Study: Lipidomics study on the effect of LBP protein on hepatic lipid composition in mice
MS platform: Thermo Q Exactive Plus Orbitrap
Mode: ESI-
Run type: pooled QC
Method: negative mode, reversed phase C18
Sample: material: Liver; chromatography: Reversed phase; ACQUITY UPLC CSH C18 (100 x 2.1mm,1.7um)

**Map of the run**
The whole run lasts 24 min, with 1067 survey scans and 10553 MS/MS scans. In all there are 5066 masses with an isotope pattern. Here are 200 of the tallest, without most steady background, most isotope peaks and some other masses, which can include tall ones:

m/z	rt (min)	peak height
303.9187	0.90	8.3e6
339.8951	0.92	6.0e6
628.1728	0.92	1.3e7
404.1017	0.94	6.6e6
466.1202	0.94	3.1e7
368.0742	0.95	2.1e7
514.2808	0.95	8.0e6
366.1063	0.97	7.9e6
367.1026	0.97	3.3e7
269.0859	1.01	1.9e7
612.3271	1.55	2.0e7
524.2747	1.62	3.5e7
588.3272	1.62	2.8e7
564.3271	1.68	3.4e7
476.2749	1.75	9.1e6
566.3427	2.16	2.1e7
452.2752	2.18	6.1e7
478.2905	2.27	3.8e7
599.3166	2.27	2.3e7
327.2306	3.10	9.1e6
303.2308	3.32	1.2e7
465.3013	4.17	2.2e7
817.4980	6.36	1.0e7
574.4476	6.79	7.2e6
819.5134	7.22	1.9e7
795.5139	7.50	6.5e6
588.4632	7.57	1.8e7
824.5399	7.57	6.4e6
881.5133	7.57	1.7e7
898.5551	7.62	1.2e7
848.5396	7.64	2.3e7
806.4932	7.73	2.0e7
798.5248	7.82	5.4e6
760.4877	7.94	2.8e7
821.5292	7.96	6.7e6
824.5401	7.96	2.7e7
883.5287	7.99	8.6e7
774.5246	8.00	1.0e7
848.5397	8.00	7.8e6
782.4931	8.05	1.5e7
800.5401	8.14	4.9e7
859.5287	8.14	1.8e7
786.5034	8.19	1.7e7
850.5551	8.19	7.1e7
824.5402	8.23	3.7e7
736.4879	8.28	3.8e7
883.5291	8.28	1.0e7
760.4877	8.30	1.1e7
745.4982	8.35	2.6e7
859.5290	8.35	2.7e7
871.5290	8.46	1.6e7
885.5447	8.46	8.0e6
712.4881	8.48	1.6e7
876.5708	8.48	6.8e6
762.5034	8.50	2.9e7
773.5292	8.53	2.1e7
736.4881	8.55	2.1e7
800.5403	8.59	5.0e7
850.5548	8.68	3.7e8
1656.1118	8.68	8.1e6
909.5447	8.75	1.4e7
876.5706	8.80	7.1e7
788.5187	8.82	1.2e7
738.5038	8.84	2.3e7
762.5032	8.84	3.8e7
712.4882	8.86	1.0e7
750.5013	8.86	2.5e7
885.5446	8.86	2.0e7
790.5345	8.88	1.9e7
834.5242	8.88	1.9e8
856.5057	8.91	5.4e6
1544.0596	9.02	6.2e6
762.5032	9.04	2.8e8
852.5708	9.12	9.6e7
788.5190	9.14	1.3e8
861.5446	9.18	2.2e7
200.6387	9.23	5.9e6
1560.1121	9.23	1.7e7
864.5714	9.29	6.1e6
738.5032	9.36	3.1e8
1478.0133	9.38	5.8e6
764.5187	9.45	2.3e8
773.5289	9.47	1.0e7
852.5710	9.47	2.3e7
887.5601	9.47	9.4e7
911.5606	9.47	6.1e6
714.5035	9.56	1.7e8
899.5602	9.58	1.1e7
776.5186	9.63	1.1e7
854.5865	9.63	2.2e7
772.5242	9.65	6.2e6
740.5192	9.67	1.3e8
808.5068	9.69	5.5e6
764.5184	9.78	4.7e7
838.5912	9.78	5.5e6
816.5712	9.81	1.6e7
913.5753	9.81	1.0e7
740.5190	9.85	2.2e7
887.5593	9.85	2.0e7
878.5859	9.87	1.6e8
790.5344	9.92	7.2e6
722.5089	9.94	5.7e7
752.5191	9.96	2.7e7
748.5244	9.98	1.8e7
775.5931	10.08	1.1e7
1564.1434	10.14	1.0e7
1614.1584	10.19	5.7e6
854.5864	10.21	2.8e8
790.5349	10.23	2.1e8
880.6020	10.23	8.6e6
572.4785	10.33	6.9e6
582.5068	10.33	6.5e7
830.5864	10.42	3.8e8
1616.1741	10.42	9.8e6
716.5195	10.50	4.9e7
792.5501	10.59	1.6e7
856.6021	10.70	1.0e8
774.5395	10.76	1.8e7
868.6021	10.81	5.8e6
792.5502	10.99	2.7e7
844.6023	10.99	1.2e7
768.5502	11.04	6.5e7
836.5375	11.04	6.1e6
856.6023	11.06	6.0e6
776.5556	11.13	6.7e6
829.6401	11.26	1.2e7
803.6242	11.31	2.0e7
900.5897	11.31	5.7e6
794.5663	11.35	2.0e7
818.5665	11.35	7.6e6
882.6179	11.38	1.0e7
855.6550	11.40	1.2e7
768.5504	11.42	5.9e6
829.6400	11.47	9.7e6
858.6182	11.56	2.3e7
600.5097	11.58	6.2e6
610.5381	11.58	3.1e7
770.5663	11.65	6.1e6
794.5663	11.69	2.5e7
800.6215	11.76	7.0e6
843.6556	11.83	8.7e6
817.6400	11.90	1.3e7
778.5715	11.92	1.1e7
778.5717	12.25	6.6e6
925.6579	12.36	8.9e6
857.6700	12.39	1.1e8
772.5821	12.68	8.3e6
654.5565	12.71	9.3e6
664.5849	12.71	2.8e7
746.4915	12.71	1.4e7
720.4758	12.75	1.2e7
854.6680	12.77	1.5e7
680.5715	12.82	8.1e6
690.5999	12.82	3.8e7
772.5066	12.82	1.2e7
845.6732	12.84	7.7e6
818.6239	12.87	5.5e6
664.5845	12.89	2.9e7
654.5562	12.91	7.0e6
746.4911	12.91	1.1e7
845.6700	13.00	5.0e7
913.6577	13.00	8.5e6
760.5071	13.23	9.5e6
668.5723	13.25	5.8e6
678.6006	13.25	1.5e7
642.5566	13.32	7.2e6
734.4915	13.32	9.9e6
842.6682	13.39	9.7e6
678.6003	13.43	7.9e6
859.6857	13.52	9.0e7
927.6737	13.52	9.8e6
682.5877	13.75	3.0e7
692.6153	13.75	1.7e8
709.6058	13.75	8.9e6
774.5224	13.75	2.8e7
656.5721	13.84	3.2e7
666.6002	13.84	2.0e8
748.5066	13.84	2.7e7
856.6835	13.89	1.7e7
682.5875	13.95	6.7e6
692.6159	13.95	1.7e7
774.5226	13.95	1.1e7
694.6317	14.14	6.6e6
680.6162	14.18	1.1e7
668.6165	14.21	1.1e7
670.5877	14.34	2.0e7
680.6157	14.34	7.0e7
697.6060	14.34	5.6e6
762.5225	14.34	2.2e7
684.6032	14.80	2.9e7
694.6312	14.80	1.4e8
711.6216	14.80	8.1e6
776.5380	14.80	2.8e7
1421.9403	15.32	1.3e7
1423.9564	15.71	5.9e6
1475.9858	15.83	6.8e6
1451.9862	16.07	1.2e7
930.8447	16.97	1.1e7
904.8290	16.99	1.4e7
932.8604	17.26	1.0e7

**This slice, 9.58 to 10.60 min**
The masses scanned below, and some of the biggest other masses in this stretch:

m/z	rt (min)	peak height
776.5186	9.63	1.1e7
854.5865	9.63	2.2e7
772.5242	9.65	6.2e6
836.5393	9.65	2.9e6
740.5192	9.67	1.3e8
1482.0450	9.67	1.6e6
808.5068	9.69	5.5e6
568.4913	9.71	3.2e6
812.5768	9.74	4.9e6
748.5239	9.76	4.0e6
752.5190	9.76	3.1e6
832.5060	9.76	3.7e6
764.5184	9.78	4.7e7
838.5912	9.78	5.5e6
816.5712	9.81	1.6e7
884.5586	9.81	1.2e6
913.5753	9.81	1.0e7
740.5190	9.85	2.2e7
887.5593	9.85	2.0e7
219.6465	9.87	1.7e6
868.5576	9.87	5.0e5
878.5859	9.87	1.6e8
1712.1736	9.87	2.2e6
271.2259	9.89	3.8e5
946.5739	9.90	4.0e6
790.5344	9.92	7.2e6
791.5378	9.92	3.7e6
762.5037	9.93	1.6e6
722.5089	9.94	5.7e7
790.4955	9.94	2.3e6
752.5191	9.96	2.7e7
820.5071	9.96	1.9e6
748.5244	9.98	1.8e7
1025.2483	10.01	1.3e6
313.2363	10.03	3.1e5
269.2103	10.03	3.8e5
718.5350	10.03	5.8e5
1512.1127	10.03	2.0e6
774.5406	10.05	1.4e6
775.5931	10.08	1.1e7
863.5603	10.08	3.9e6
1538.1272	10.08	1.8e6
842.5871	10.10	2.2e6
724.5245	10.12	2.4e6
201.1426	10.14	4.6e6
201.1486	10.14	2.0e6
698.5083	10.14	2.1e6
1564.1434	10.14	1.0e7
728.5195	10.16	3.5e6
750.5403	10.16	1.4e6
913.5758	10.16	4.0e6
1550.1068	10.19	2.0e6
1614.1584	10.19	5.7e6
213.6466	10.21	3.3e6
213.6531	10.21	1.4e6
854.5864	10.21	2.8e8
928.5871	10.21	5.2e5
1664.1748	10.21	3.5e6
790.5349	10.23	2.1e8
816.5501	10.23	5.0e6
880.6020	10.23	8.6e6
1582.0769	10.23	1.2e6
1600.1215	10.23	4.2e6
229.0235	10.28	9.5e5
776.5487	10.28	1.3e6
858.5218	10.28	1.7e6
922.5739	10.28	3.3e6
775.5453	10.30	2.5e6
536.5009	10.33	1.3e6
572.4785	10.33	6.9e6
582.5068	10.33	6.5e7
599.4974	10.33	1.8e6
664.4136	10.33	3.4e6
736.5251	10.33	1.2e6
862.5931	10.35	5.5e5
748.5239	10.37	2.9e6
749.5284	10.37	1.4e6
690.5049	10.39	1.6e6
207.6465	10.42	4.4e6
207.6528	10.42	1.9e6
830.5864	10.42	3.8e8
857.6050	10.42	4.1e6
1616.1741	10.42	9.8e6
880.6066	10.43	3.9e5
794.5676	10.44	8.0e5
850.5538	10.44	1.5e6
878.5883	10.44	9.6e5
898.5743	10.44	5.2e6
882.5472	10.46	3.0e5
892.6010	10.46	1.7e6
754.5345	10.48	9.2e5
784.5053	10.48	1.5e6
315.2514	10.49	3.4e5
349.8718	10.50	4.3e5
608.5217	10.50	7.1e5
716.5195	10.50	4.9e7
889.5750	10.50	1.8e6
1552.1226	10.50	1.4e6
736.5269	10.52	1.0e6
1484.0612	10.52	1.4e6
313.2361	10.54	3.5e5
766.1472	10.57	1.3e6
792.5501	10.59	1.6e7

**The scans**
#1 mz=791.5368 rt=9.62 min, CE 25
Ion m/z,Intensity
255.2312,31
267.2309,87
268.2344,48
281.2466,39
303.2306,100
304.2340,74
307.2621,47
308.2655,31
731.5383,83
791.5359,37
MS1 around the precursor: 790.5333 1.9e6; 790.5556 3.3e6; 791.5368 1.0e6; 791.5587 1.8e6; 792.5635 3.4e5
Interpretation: [M-H]- of PE 40:6, C45H78NO8P. The selected precursor is its M+1 isotope peak. The spectrum may be mixed.

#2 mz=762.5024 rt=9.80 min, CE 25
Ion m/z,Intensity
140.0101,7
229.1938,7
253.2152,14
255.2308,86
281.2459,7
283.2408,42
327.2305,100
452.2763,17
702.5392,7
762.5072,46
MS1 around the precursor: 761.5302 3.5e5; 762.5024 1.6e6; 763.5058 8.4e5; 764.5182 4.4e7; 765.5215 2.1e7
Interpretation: The fragments point to phosphatidylethanolamine: PE 16:0_22:6, C43H74NO8P, [M-H]-.
Peak formulas, by exact mass: 762.5072: C43H73NO8P- precursor; 452.2763: C28H38NO4-; 327.2305: C22H31O2-; 283.2408: C21H31-; 281.2459: C18H33O2-; 255.2308: C16H31O2-; 253.2152: C16H29O2-; 229.1938: C17H25-; 140.0101: C2H7NO4P-

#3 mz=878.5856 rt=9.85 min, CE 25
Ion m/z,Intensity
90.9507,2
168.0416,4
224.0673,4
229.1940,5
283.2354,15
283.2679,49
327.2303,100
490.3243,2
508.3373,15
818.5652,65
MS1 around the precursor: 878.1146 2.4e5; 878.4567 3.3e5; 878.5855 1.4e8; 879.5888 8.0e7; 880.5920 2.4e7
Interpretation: C49H85NO10P-; most likely C48H84NO8P as [M+HCOO]-. No structure assigned. Class: Glycerophospholipids.
Peak formulas, by exact mass: 818.5652: C47H81NO8P- (C2H4O2 lost); 508.3373: C25H51NO7P-; 327.2303: C22H31O2-; 229.1940: C17H25-; 168.0416: C4H11NO4P-

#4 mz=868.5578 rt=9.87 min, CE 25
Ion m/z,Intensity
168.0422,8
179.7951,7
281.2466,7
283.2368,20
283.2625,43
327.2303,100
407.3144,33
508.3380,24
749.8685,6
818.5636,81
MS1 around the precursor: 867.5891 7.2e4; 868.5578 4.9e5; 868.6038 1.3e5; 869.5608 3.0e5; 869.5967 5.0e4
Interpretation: Appears at about the same time as scan 3, and together they fit one molecule, C48H84NO8P, as [M+HCOO]- there and [M+Cl]- here. Likely the lipid PC 40:6 (C48H84NO8P, [M+Cl]-).
Peak formulas, by exact mass: 407.3144: C25H43O4-; 327.2303: C22H31O2-; 283.2625: C18H35O2-; 281.2466: C18H33O2-

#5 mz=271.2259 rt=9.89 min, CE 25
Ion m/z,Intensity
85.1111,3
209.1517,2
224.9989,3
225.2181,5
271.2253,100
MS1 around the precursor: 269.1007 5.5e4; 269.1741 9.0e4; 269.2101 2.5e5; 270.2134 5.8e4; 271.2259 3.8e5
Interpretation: Tentative composition C16H31O3-.

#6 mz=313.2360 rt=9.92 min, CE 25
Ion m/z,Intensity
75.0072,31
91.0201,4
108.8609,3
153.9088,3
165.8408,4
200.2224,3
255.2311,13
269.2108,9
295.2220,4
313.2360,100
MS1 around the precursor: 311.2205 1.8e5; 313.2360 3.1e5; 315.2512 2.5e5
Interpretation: C18H33O4-; most likely C18H34O4 as [M-H]-. No structure assigned.

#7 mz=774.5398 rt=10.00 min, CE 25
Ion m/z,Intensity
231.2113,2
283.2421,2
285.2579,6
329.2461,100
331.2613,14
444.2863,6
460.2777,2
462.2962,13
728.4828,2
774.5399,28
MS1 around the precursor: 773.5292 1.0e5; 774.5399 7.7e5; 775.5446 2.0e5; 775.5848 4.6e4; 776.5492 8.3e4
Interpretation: Tentatively the lipid PE O-40:7 (C45H78NO7P, [M-H]-).
Peak formulas, by exact mass: 774.5399: C45H77NO7P- precursor; 462.2962: C23H45NO6P-; 444.2863: C23H43NO5P-; 331.2613: C22H35O2-; 329.2461: C22H33O2-

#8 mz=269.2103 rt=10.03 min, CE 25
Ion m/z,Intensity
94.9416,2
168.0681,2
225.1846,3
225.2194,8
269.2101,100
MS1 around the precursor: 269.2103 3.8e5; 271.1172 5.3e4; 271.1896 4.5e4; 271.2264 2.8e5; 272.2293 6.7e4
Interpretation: C16H29O3-; most likely C16H30O3 as [M-H]-. No structure assigned.

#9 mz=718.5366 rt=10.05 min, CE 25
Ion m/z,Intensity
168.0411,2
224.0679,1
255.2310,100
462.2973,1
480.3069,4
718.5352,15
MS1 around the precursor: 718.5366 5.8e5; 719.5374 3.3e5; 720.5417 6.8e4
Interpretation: Likely the lipid PE 34:0 (C39H78NO8P, [M-H]-).
Peak formulas, by exact mass: 718.5352: C39H77NO8P- precursor; 255.2310: C16H31O2-

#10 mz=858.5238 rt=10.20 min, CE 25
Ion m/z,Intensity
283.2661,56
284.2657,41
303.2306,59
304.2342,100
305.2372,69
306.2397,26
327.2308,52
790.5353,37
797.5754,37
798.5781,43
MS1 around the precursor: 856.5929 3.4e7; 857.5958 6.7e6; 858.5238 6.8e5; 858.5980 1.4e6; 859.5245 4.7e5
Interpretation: Tentative composition C46H78NNaO10P-. This ion alone may not settle the call. The spectrum may be mixed.

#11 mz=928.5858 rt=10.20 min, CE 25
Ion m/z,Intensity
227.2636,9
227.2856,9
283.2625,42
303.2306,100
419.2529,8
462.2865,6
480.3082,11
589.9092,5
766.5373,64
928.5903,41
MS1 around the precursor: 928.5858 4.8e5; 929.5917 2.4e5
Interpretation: [M-H]- of C49H88NO13P; a weak lead is CCCCCC=CCC=CCC=CCC=CCCCC(=O)OC(COC(=O)CCCCCCCCCCCCCCCCC)COP(=O)(O)OCCNCC1(O)OCC(O)C(O)C1O or something close to it. Class: Glycerophospholipids.
Peak formulas, by exact mass: 928.5903: C49H87NO13P- precursor; 480.3082: C30H42NO4-; 419.2529: C21H40O6P-; 303.2306: C20H31O2-; 283.2625: C18H35O2-

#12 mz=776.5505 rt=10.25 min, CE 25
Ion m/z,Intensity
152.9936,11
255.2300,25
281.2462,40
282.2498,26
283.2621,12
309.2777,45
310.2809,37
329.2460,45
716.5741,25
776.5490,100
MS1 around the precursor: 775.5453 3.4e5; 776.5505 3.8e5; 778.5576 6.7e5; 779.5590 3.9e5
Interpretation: Tentative composition C42H80O10P-.

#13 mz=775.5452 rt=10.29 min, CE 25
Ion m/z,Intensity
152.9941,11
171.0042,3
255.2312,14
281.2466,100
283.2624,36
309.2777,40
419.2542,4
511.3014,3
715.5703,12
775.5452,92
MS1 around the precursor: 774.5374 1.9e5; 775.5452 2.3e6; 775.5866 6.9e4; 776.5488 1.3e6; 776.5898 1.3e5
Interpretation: Level 3: PG 36:1 | C42H81O10P | [M-H]-. Only the total of carbons and double bonds is known.
Peak formulas, by exact mass: 775.5452: C42H80O10P- precursor; 309.2777: C20H37O2-; 283.2624: C18H35O2-; 281.2466: C18H33O2-; 255.2312: C16H31O2-; 152.9941: C3H6O5P-

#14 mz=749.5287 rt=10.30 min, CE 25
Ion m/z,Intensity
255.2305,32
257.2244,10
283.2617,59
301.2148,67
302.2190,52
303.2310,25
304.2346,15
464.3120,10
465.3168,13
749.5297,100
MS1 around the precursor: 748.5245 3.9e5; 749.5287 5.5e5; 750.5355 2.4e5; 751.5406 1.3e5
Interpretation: Likely the lipid PE O-38:6 (C43H76NO7P, [M-H]-). The selected precursor is its M+1 isotope peak.

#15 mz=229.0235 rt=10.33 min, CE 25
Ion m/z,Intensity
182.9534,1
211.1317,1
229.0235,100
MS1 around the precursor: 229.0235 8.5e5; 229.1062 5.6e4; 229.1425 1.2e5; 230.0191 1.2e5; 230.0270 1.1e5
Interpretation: Reads as inorganic or metal-containing ion. This scan alone may not settle the call.

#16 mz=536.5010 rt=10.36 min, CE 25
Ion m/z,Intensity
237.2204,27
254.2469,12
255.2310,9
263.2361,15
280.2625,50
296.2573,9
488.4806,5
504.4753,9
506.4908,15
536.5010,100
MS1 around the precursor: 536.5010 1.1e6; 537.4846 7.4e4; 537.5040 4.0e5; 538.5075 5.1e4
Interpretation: [M-H]- of Cer 34:1;O2, C34H67NO3; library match, given at the level the spectrum supports. Only the total of carbons and double bonds is known. Compound class: ceramide.
Peak formulas, by exact mass: 536.5010: C34H66NO3- precursor; 506.4908: C33H64NO2- (CH2O lost); 504.4753: C33H62NO2- (CH4O lost); 488.4806: C33H62NO- (CH4O2 lost); 296.2573: C18H34NO2-; 280.2625: C18H34NO-; 263.2361: C18H31O-; 255.2310: C16H31O2-; 254.2469: C16H32NO-; 237.2204: C16H29O-

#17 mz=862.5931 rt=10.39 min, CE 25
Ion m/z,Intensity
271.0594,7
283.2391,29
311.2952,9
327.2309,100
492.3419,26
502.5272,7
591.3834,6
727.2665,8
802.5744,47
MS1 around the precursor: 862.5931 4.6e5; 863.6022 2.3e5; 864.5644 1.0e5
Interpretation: C49H85NO9P-; most likely C48H84NO7P as [M+HCOO]-. No structure assigned. Class: Glycerophospholipids.
Peak formulas, by exact mass: 492.3419: C25H51NO6P-; 327.2309: C22H31O2-; 271.0594: C15H11O5-

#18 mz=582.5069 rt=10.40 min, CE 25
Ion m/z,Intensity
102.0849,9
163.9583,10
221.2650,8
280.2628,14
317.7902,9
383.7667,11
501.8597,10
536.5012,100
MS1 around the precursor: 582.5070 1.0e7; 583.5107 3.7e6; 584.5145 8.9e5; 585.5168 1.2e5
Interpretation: Comes out with scan 16, and the two masses fit one molecule, C34H67NO3, as [M-H]- there and [M+HCOO]- here. That would make the ion C35H68NO5-.
Peak formulas, by exact mass: 536.5012: C34H66NO3- (CH2O2 lost); 280.2628: C18H34NO-

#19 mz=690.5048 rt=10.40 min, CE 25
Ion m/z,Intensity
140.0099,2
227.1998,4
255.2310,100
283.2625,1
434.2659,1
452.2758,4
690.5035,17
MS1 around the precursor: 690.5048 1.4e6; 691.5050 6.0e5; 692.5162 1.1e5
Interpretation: Lipid: PE 16:0_16:0 (C37H74NO8P, [M-H]-).
Peak formulas, by exact mass: 690.5035: C37H73NO8P- precursor; 452.2758: C21H43NO7P-; 255.2310: C16H31O2-

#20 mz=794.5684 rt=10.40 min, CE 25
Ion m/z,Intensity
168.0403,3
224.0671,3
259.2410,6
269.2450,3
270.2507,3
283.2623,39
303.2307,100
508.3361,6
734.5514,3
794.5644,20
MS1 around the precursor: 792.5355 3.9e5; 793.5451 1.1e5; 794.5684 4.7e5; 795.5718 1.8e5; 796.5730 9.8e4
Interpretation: C45H81NO8P-; most likely C45H82NO8P as [M-H]-. No structure assigned. Class: Glycerophospholipids.
Peak formulas, by exact mass: 794.5644: C45H81NO8P- precursor; 508.3361: C25H51NO7P-; 303.2307: C20H31O2-; 283.2623: C18H35O2-; 259.2410: C19H31-

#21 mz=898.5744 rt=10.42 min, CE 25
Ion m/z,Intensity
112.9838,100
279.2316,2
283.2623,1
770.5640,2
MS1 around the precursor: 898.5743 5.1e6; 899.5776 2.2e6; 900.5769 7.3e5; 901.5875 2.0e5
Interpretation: The ion is C46H86NNaO12P-. This ion alone may not settle the call.
Peak formulas, by exact mass: 112.9838: C2H2NaO4-

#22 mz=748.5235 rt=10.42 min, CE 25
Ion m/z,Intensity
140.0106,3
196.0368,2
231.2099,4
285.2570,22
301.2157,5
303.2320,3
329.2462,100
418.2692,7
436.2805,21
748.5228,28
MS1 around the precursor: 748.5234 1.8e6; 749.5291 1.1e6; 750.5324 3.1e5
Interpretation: C43H75NO7P-; most likely C43H76NO7P as [M-H]-. No structure assigned. Class: Glycerophospholipids.
Peak formulas, by exact mass: 748.5228: C43H75NO7P- precursor; 436.2805: C21H43NO6P-; 418.2692: C21H41NO5P-; 329.2462: C22H33O2-; 301.2157: C20H29O2-; 285.2570: C21H33-; 231.2099: C17H27-

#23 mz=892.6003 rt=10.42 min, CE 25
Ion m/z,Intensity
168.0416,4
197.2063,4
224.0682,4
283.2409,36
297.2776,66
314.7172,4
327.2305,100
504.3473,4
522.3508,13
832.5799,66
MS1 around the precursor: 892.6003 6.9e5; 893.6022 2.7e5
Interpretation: phosphatidylcholine; PC 19:0_22:6; C49H86NO8P; [M+HCOO]-.
Peak formulas, by exact mass: 832.5799: C48H83NO8P- (C2H4O2 lost); 522.3508: C26H53NO7P-; 327.2305: C22H31O2-; 297.2776: C19H37O2-; 283.2409: C21H31-; 168.0416: C4H11NO4P-

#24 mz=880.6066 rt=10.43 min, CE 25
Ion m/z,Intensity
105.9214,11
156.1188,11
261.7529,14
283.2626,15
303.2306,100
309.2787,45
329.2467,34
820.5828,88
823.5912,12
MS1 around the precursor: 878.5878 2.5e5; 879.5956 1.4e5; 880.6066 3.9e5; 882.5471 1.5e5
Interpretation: The ion is C49H87NO10P-.

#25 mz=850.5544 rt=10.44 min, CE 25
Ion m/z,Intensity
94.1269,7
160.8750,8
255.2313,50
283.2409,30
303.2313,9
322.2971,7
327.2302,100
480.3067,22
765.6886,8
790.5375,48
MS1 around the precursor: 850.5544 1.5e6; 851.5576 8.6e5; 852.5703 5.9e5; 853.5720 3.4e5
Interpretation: phosphatidylcholine; PC 16:0_22:6; C46H80NO8P; [M+HCOO]-. Double-bond positions are not determined.
Peak formulas, by exact mass: 480.3067: C23H47NO7P-; 327.2302: C22H31O2-; 303.2313: C20H31O2-; 283.2409: C21H31-; 255.2313: C16H31O2-

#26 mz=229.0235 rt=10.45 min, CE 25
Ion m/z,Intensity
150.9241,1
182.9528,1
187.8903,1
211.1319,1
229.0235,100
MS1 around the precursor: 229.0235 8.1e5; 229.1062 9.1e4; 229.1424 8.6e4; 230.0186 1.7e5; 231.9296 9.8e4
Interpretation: Reads as inorganic or metal-containing ion.

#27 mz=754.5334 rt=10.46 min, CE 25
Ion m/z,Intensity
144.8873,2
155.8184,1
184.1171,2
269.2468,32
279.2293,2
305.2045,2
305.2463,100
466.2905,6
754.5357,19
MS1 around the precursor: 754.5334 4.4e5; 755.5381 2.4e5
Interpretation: C42H77NO8P-; most likely C42H78NO8P as [M-H]-. No structure assigned. Class: Glycerophospholipids.
Peak formulas, by exact mass: 754.5357: C42H77NO8P- precursor; 466.2905: C22H45NO7P-; 305.2463: C20H33O2-; 269.2468: C17H33O2-

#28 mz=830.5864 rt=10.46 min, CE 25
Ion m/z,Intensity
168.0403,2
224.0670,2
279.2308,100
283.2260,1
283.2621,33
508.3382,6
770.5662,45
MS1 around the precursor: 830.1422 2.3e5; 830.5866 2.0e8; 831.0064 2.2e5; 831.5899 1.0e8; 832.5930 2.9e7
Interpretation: The fragments point to phosphatidylcholine: PC 18:0_18:2, C44H84NO8P, [M+HCOO]-.
Peak formulas, by exact mass: 770.5662: C43H81NO8P- (C2H4O2 lost); 508.3382: C25H51NO7P-; 283.2621: C18H35O2-; 279.2308: C18H31O2-

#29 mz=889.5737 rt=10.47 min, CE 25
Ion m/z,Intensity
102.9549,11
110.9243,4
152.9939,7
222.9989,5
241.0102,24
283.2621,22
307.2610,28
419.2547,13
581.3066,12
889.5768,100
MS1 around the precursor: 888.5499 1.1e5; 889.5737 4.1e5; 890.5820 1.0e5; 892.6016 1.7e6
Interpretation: Level 3: PI 18:0_20:2 | C47H87O13P | [M-H]-.
Peak formulas, by exact mass: 889.5768: C47H86O13P- precursor; 581.3066: C27H50O11P-; 307.2610: C20H35O2-; 283.2621: C18H35O2-; 241.0102: C6H10O8P-; 222.9989: C6H8O7P-; 152.9939: C3H6O5P-

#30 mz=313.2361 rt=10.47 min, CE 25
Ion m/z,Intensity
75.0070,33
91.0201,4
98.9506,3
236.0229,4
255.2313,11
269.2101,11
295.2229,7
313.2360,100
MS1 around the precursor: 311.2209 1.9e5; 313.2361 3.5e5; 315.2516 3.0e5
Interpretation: C18H33O4-; most likely C18H34O4 as [M-H]-. No structure assigned.

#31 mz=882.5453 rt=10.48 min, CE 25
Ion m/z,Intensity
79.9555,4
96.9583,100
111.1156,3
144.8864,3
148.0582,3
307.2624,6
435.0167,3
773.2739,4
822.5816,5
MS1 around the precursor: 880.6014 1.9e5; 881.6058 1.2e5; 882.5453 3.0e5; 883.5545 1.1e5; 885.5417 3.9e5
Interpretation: Tentative composition C47H81NO12P-. Some main peaks are unassigned, so the spectrum may be mixed.

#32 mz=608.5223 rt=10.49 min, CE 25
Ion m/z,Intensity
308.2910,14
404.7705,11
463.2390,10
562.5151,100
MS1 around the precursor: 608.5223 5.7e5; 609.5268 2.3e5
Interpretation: The ion is C37H70NO5-.
Peak formulas, by exact mass: 562.5151: C36H68NO3- (CH2O2 lost)

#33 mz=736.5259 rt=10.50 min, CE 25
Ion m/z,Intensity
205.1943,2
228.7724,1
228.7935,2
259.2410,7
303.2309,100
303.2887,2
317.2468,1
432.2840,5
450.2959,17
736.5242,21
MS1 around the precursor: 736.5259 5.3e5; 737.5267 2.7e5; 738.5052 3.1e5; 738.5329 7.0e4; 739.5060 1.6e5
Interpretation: Tentative composition C42H75NO7P-.
Peak formulas, by exact mass: 736.5242: C42H75NO7P- precursor; 450.2959: C22H45NO6P-; 432.2840: C22H43NO5P-; 303.2309: C20H31O2-; 259.2410: C19H31-

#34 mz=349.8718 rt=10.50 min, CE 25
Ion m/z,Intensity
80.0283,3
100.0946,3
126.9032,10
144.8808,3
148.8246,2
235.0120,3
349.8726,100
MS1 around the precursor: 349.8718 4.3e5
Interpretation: Reads as inorganic or metal-containing ion. This scan alone may not settle the call.

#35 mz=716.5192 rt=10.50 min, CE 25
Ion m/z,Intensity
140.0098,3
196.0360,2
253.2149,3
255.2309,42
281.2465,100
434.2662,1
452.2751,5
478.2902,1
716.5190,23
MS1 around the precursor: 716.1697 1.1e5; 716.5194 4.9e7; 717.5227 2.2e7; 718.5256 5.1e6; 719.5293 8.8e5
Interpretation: The fragments point to phosphatidylethanolamine: PE 16:0_18:1, C39H76NO8P, [M-H]-.
Peak formulas, by exact mass: 716.5190: C39H75NO8P- precursor; 452.2751: C21H43NO7P-; 281.2465: C18H33O2-; 255.2309: C16H31O2-

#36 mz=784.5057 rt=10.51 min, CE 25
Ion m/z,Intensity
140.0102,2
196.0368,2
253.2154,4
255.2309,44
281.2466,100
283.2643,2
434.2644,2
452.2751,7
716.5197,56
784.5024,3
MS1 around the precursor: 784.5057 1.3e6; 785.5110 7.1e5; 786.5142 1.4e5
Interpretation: Comes out with scan 35, and the two masses fit one molecule, C39H76NO8P, as [M-H]- there and [M-H+HCOONa]- here. That would make the ion C40H76NNaO10P-.
Peak formulas, by exact mass: 784.5024: C40H76NNaO10P- precursor; 716.5197: C39H75NO8P- (CHNaO2 lost); 452.2751: C21H43NO7P-; 281.2466: C18H33O2-; 255.2309: C16H31O2-; 253.2154: C16H29O2-

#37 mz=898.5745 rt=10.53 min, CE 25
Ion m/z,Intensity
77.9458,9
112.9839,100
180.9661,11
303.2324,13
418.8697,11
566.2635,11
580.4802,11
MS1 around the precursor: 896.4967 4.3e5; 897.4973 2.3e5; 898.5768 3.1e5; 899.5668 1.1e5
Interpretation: Appears at about the same time as scan 28, and together they fit one molecule, C44H84NO8P, as [M+HCOO]- there and [M+HCOO+HCOONa]- here. Going by this scan only: Tentative composition C48H85NO12P-. This scan alone may not settle the call. Some main peaks are unassigned, so the spectrum may be mixed.

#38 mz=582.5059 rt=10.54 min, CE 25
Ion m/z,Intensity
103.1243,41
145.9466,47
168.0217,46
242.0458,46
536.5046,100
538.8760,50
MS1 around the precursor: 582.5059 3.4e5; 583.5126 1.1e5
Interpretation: Appears at about the same time as scan 16, and the two masses fit one molecule, C34H67NO3, as [M-H]- there and [M+HCOO]- here. That would make the ion C35H68NO5-.

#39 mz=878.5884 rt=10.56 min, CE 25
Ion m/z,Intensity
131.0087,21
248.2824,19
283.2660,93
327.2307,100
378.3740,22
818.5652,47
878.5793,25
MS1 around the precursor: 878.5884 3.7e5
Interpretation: Tentative composition C49H85NO10P-. This scan alone may not settle the call.

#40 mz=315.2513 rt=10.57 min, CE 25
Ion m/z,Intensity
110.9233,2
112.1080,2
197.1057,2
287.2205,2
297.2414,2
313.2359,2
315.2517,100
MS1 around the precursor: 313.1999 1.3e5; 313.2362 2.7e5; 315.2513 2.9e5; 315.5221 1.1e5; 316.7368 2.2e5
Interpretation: Tentative composition C18H35O4-. This scan alone may not settle the call.

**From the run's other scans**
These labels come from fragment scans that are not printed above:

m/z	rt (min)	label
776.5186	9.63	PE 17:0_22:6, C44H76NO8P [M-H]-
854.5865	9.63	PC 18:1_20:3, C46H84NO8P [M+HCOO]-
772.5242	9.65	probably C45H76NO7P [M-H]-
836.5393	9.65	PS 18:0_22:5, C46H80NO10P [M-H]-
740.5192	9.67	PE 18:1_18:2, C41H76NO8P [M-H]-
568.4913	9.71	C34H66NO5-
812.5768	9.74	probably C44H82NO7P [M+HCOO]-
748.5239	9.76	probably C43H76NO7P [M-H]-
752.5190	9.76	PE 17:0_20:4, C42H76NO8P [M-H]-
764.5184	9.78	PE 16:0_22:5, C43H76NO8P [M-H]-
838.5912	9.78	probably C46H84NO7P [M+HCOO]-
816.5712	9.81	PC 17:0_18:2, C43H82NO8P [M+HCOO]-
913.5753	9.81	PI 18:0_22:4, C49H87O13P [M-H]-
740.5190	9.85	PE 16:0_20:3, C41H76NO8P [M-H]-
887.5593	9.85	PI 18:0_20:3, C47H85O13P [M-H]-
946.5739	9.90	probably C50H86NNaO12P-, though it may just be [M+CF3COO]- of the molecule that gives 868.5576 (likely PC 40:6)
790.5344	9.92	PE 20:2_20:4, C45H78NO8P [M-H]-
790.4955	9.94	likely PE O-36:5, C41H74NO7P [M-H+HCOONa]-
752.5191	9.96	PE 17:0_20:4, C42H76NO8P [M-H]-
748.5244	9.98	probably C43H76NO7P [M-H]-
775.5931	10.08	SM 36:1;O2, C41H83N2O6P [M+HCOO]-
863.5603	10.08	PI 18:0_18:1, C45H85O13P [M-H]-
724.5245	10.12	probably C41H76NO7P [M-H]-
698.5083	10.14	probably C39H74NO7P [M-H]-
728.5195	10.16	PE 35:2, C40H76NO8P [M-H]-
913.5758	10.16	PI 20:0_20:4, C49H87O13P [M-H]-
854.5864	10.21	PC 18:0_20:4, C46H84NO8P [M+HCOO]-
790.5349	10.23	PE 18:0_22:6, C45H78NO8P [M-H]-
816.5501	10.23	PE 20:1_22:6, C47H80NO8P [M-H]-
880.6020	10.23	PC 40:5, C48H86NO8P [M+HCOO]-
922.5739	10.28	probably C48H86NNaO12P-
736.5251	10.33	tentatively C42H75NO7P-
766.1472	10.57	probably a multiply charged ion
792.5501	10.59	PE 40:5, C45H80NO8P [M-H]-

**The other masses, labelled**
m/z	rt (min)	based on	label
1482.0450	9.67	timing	probably [2M-H]- of the molecule that gives 740.5192 (PE 18:1_18:2)
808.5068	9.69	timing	probably [M-H+HCOONa]- of the molecule that gives 740.5192 (PE 18:1_18:2)
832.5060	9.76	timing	probably [M-H+HCOONa]- of the molecule that gives 764.5184 (PE 16:0_22:5)
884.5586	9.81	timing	probably [M+HCOO+HCOONa]- of the molecule that gives 816.5712 (PC 17:0_18:2)
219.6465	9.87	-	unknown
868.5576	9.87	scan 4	likely PC 40:6, C48H84NO8P [M+Cl]-
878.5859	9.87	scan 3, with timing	probably [M+HCOO]- of the molecule that gives 868.5576 (likely PC 40:6)
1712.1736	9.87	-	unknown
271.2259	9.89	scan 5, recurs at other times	tentatively C16H31O3- (perhaps background, or a peak's tail)
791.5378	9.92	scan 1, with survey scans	probably an isotope peak of 790.5344
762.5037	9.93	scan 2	PE 16:0_22:6, C43H74NO8P [M-H]-
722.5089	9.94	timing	probably [M-H]- of the molecule that gives 790.4955 (likely PE O-36:5)
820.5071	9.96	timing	probably [M-H+HCOONa]- of the molecule that gives 752.5191 (PE 17:0_20:4)
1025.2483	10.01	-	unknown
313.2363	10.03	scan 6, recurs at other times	probably C18H34O4 [M-H]- (perhaps background, or a peak's tail)
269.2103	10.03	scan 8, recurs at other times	probably C16H30O3 [M-H]- (perhaps background, or a peak's tail)
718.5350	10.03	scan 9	likely PE 34:0, C39H78NO8P [M-H]-
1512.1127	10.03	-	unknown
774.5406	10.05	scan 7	tentatively PE O-40:7, C45H78NO7P [M-H]-
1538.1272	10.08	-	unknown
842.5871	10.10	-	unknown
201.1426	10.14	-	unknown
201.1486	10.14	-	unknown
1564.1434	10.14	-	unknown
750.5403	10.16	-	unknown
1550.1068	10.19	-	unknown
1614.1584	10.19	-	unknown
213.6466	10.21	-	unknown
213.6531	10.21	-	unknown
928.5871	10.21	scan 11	tentatively CCCCCC=CCC=CCC=CCC=CCCCC(=O)OC(COC(=O)CCCCCCCCCCCCCCCCC)COP(=O)(O)OCCNCC1(O)OCC(O)C(O)C1O or an isomer, C49H88NO13P [M-H]-
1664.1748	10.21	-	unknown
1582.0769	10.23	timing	probably [2M-H]- of the molecule that gives 790.5349 (PE 18:0_22:6)
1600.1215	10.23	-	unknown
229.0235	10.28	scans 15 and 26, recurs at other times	probably an inorganic or metal-containing ion (perhaps background, or a peak's tail)
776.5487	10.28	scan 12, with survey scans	probably an isotope peak of 775.5453
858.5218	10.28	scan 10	tentatively C46H78NNaO10P- (the spectrum may be mixed)
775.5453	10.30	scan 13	PG 36:1 or its isomer BMP, C42H81O10P [M-H]-
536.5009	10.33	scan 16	putatively Cer 34:1;O2, C34H67NO3 [M-H]-
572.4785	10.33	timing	probably [M+Cl]- of the molecule that gives 536.5009 (putatively Cer 34:1;O2)
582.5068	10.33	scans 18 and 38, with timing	probably [M+HCOO]- of the molecule that gives 536.5009 (putatively Cer 34:1;O2)
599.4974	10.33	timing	probably [M+NO3]- of the molecule that gives 536.5009 (putatively Cer 34:1;O2)
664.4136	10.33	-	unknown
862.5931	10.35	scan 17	probably C48H84NO7P [M+HCOO]-
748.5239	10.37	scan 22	probably C43H76NO7P [M-H]-
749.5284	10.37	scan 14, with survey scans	probably an isotope peak of 748.5239
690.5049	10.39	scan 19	PE 16:0_16:0, C37H74NO8P [M-H]-
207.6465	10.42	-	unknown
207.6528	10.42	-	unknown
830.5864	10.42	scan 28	PC 18:0_18:2, C44H84NO8P [M+HCOO]-
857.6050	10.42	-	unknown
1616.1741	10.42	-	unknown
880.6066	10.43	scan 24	probably C49H87NO10P-
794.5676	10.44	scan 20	probably C45H82NO8P [M-H]-
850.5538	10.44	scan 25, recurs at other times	PC 16:0_22:6, C46H80NO8P [M+HCOO]- (perhaps background, or a peak's tail)
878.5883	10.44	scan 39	tentatively C49H85NO10P-
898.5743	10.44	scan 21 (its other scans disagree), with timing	probably [M+HCOO+HCOONa]- of the molecule that gives 830.5864 (PC 18:0_18:2)
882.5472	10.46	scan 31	tentatively C47H81NO12P- (the spectrum may be mixed)
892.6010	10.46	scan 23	PC 19:0_22:6, C49H86NO8P [M+HCOO]-
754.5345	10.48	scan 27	probably C42H78NO8P [M-H]-
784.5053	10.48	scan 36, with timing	probably [M-H+HCOONa]- of the molecule that gives 716.5195 (PE 16:0_18:1)
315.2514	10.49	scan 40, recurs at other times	tentatively C18H35O4- (perhaps background, or a peak's tail)
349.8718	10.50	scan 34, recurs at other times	probably an inorganic or metal-containing ion (perhaps background, or a peak's tail)
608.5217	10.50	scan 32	C37H70NO5-
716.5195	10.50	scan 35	PE 16:0_18:1, C39H76NO8P [M-H]-
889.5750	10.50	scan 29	PI 18:0_20:2, C47H87O13P [M-H]-
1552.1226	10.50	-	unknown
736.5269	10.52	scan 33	tentatively C42H75NO7P-
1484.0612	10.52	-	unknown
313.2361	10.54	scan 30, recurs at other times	probably C18H34O4 [M-H]- (perhaps background, or a peak's tail)

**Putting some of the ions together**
- At 9.67 min, 3 masses probably come from one molecule, PE 18:1_18:2 (C41H76NO8P): 740.5192 [M-H]-, 808.5068 [M-H+HCOONa]- and 1482.0450 [2M-H]-.
- At 9.78 min, 2 masses probably come from one molecule, PE 16:0_22:5 (C43H76NO8P): 764.5184 [M-H]- and 832.5060 [M-H+HCOONa]-.
- At 9.81 min, 2 masses probably come from one molecule, PC 17:0_18:2 (C43H82NO8P): 816.5712 [M+HCOO]- and 884.5586 [M+HCOO+HCOONa]-.
- At 9.87 min, 2 masses probably come from one molecule, likely PC 40:6 (C48H84NO8P): 868.5576 [M+Cl]- and 878.5859 [M+HCOO]-.
- At 9.94 min, 2 masses probably come from one molecule, likely PE O-36:5 (C41H74NO7P): 790.4955 [M-H+HCOONa]- and 722.5089 [M-H]-.
- At 9.96 min, 2 masses probably come from one molecule, PE 17:0_20:4 (C42H76NO8P): 752.5191 [M-H]- and 820.5071 [M-H+HCOONa]-.
- At 10.23 min, 2 masses probably come from one molecule, PE 18:0_22:6 (C45H78NO8P): 790.5349 [M-H]- and 1582.0769 [2M-H]-.
- At 10.33 min, 4 masses probably come from one molecule, putatively Cer 34:1;O2 (C34H67NO3): 536.5009 [M-H]-, 582.5068 [M+HCOO]-, 572.4785 [M+Cl]- and 599.4974 [M+NO3]-.
- At 10.42 min, 2 masses probably come from one molecule, PC 18:0_18:2 (C44H84NO8P): 830.5864 [M+HCOO]- and 898.5743 [M+HCOO+HCOONa]-.
- At 10.50 min, 2 masses probably come from one molecule, PE 16:0_18:1 (C39H76NO8P): 716.5195 [M-H]- and 784.5053 [M-H+HCOONa]-.